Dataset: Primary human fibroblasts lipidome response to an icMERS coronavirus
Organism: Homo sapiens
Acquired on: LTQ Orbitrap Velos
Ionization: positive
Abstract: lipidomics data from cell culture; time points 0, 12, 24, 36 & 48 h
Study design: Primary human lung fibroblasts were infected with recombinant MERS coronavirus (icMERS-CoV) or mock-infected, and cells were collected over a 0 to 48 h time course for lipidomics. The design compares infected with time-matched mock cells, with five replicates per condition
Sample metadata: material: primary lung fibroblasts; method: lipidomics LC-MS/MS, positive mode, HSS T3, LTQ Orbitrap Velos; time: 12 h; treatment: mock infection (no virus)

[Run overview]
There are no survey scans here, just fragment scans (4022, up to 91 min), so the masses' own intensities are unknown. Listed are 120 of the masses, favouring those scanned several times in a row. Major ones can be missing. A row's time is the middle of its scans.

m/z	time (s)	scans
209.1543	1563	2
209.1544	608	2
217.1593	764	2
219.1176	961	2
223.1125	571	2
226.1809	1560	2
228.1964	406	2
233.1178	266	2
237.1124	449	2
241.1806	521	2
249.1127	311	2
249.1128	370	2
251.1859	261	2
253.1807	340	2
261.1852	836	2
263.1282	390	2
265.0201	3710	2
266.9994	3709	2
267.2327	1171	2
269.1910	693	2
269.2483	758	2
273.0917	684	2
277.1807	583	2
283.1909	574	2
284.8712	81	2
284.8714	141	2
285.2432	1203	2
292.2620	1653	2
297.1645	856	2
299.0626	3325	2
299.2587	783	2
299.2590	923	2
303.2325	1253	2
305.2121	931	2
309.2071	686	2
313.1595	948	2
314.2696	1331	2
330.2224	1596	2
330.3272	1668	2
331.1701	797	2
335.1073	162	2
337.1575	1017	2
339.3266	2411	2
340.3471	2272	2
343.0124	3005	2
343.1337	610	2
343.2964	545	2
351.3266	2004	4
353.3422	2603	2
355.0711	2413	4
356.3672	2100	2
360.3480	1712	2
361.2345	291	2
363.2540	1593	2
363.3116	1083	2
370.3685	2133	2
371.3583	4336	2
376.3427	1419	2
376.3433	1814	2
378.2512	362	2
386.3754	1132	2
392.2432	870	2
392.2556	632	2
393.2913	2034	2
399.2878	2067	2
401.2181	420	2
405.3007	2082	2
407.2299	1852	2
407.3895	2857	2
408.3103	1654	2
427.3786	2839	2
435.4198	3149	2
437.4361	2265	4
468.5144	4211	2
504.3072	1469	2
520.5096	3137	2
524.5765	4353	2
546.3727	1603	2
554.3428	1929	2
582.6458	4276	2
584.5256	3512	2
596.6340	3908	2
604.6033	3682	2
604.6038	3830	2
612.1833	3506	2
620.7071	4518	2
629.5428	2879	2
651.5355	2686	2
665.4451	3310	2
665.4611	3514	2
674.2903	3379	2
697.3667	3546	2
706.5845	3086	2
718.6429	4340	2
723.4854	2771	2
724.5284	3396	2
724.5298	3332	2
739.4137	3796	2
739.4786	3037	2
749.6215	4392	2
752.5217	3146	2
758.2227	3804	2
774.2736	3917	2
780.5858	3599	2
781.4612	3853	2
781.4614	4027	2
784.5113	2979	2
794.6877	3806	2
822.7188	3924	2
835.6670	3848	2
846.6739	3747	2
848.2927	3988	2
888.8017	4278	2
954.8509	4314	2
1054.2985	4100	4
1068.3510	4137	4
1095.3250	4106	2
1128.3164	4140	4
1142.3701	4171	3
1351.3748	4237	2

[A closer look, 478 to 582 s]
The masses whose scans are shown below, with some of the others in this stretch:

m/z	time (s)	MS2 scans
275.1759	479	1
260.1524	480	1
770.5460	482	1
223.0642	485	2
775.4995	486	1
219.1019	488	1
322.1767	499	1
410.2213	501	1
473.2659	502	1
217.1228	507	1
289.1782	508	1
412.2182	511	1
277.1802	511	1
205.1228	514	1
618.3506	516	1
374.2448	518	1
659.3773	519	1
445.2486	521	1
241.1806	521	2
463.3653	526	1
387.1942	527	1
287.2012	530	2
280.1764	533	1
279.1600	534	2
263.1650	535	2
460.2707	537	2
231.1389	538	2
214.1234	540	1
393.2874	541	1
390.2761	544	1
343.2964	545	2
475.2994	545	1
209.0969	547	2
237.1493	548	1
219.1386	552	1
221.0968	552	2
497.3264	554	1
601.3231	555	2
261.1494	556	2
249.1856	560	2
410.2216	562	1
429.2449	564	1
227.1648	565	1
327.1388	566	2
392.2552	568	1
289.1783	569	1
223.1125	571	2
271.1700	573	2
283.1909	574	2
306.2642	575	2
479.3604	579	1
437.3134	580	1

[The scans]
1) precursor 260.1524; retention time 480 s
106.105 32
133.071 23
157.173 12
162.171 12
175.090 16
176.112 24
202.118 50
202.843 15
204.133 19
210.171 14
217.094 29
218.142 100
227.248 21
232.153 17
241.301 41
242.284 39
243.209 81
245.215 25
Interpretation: Neutral losses: C2H2O to 218.142. Low-mass fragments fit 162.171 C6H20N5+. Formula: undetermined. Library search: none.

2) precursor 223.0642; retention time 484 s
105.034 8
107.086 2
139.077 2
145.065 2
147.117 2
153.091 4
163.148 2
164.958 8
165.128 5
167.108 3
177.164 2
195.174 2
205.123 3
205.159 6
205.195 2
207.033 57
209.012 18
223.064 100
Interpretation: Reads as siloxane background ion.

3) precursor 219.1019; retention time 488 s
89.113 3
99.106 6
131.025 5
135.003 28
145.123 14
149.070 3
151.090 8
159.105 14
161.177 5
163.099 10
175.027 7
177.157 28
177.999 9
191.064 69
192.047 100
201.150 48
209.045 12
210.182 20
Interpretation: Ion formula probably C13H15O3+. Another ion of the same compound would help confirm this. Some main peaks are unassigned, so the spectrum may be mixed.

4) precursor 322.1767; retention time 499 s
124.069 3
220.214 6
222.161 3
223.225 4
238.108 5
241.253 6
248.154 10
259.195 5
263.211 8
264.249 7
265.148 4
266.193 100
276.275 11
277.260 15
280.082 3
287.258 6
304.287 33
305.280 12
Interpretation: Ion formula probably C16H24N3O4+. Some main peaks are unassigned, so the spectrum may be mixed.

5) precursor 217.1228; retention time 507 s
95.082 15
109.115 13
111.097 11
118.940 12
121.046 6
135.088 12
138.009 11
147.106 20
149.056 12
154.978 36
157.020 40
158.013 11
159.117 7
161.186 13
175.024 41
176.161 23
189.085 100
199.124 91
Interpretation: The ion is C14H17O2+. Another ion of the same compound would help confirm this. Some main peaks are unassigned, so the spectrum may be mixed.

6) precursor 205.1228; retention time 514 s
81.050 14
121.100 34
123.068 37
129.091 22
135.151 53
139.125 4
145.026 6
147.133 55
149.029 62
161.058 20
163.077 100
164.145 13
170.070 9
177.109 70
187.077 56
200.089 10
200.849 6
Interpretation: Ion formula probably C13H17O2+. Possibly formed in the source. Some main peaks are unassigned, so the spectrum may be mixed.

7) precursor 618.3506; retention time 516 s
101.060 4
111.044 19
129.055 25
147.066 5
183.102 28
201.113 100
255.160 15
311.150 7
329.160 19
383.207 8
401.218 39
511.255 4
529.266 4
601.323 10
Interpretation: Peaks explained: 401.218 C20H33O8+, 201.113 C10H17O4+. [M+NH4]+ of C30H48O12, probably (AA-BD)3 cyclic, O=C1CCCCC(=O)OCCCCOC(=O)CCCCC(=O)OCCCCOC(=O)CCCCC(=O)OCCCCO1. Class: Carboxylic acids and derivatives.
Ranked candidates for C30H48O12 [M+NH4]+:
(AA-BD)3 cyclic, O=C1CCCCC(=O)OCCCCOC(=O)CCCCC(=O)OCCCCOC(=O)CCCCC(=O)OCCCCO1 0.82
other 0.18

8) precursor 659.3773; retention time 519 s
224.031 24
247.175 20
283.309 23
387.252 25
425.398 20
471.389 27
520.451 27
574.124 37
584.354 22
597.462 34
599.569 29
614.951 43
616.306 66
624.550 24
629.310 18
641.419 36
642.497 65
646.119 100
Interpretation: The ion is C32H55N2O12+. Another ion of the same compound would help confirm this. Some main peaks are unassigned, so the spectrum may be mixed.

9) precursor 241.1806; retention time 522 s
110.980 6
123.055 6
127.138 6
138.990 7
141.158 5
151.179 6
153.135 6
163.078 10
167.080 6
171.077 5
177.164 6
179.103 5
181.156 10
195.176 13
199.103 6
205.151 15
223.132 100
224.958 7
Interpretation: Neutral losses: CH2O2 to 195.176. The ion is C14H25O3+. This scan alone may not settle the call. Some main peaks are unassigned, so the spectrum may be mixed.

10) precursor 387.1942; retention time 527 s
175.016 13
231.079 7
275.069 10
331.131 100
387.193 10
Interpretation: Neutral losses: C4H8 to 331.131. Tentative formulas, best first: C19H32O6P+ 0.47. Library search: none.

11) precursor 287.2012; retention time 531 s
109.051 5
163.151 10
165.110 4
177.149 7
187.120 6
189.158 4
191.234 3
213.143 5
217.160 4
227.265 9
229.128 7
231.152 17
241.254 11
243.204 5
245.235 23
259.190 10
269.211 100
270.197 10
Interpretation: The ion is C19H27O2+. This scan alone may not settle the call. Some main peaks are unassigned, so the spectrum may be mixed.

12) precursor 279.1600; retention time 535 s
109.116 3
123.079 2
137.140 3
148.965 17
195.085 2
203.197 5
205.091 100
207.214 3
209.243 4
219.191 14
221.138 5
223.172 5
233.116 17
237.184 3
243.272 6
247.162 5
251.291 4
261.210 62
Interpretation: The ion is C16H23O4+. This scan alone may not settle the call. Some main peaks are unassigned, so the spectrum may be mixed.

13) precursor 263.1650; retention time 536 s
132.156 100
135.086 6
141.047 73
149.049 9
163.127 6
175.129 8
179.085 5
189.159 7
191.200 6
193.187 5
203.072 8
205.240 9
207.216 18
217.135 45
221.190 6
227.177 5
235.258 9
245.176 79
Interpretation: The ion is C16H23O3+. This scan alone may not settle the call. Some main peaks are unassigned, so the spectrum may be mixed.

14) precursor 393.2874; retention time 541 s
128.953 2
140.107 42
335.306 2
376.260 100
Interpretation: Neutral losses: NH3 to 376.260. Ion formula probably C21H37N4O3+. This scan alone may not settle the call.

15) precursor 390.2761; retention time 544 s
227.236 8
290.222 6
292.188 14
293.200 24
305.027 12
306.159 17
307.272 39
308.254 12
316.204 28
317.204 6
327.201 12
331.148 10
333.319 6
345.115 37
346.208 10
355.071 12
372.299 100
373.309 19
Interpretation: Ion formula probably C22H36N3O3+. Another ion of the same compound would help confirm this.

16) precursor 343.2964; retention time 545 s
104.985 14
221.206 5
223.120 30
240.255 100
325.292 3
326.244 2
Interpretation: The ion is C19H39N2O3+. This scan alone may not settle the call.

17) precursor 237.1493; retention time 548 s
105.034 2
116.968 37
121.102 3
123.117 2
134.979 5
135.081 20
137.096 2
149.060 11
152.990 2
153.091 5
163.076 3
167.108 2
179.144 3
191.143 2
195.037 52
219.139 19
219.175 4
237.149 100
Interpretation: Neutral losses: H2O to 219.139. Ion C14H21O3+, likely [M+H]+ of C14H20O3; structure open.

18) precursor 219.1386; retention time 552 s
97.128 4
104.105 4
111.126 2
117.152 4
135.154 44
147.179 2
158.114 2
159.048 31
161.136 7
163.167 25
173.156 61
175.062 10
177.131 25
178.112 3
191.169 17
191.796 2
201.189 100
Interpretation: Ion formula probably C14H19O2+. This scan alone may not settle the call. Some main peaks are unassigned, so the spectrum may be mixed.

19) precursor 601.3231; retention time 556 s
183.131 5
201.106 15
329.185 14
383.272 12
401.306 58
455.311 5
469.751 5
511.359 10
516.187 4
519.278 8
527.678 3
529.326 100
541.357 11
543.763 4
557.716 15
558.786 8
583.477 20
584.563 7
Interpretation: The ion is C30H49O12+. This scan alone may not settle the call.

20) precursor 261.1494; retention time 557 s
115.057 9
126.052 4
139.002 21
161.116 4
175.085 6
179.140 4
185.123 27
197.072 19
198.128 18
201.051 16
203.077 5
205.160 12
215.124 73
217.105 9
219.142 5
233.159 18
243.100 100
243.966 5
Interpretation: The ion is C16H21O3+. This scan alone may not settle the call. Some main peaks are unassigned, so the spectrum may be mixed.

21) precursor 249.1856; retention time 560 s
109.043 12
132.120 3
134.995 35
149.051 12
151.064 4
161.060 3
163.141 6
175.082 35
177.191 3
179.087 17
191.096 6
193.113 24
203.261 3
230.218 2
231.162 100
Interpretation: The ion is C16H25O2+. This scan alone may not settle the call. Some main peaks are unassigned, so the spectrum may be mixed.

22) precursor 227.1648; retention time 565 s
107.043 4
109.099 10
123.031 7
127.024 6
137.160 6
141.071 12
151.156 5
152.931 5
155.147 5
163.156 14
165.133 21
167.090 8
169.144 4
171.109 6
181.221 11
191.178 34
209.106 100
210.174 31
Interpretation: The ion is C13H23O3+. This scan alone may not settle the call. Some main peaks are unassigned, so the spectrum may be mixed.

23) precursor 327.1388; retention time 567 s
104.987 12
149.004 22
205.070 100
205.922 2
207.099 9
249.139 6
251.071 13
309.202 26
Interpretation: Ion formula probably C23H19O2+. This scan alone may not settle the call. Some main peaks are unassigned, so the spectrum may be mixed.

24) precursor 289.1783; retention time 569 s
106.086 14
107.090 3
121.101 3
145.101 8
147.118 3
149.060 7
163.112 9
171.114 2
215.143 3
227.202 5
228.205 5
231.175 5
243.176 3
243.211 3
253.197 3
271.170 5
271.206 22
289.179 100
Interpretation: Low-mass fragments fit 163.112 C11H15O+, 147.118 C11H15+, 145.101 C11H13+, 121.101 C9H13+. Formula: undetermined. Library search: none.

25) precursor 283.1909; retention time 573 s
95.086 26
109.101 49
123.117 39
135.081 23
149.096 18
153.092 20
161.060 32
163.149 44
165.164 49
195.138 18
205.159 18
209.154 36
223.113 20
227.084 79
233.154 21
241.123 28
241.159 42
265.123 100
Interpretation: Ion formula probably C16H27O4+. The call may need more than this one scan.

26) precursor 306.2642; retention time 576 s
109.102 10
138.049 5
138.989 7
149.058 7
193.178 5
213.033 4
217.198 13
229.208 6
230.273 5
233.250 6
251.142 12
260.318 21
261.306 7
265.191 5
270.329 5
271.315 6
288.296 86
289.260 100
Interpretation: Ion formula probably C16H36NO4+. Another ion of the same compound would help confirm this. Some main peaks are unassigned, so the spectrum may be mixed.

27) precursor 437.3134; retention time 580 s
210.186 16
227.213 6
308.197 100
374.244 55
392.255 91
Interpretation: Neutral losses: C2H7N to 392.255. Ion formula probably C23H41N4O4+.

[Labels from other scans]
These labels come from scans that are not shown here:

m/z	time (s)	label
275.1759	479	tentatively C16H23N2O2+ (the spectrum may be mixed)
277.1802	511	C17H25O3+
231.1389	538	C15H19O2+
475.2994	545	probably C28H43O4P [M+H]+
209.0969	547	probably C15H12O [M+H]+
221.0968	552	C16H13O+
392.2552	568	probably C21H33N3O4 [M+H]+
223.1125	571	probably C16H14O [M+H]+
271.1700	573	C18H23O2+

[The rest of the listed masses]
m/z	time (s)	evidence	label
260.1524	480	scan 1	not assigned
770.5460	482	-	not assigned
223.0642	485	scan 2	probably a siloxane background ion
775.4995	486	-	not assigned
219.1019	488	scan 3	tentatively C13H15O3+ (the spectrum may be mixed)
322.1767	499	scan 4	tentatively C16H24N3O4+ (the spectrum may be mixed)
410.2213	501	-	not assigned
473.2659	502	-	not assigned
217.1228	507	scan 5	probably C14H17O2+ (the spectrum may be mixed)
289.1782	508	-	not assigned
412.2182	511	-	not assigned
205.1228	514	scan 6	tentatively C13H17O2+ (the spectrum may be mixed)
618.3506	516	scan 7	likely (AA-BD)3 cyclic, C30H48O12 [M+NH4]+, usually a lab contaminant
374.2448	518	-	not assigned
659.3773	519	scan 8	probably C32H55N2O12+ (the spectrum may be mixed)
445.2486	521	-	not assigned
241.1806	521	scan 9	probably C14H25O3+ (the spectrum may be mixed)
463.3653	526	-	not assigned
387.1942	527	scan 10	not assigned
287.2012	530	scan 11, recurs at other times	probably C19H27O2+ (the spectrum may be mixed) (perhaps background, or a peak's tail)
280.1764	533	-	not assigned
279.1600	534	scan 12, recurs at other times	probably C16H23O4+ (the spectrum may be mixed) (perhaps background, or a peak's tail)
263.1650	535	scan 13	probably C16H23O3+ (the spectrum may be mixed)
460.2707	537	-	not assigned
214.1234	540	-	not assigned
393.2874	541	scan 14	tentatively C21H37N4O3+
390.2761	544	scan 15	tentatively C22H36N3O3+
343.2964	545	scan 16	probably C19H39N2O3+
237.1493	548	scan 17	probably C14H20O3 [M+H]+
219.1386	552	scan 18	tentatively C14H19O2+ (the spectrum may be mixed)
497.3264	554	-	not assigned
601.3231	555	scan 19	probably C30H49O12+
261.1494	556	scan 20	probably C16H21O3+ (the spectrum may be mixed)
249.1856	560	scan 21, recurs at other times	probably C16H25O2+ (the spectrum may be mixed) (perhaps background, or a peak's tail)
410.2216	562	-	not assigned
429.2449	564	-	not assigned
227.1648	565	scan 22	probably C13H23O3+ (the spectrum may be mixed)
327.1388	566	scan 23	tentatively C23H19O2+ (the spectrum may be mixed)
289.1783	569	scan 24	not assigned
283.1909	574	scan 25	tentatively C16H27O4+
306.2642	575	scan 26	tentatively C16H36NO4+ (the spectrum may be mixed)
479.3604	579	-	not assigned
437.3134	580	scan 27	tentatively C23H41N4O4+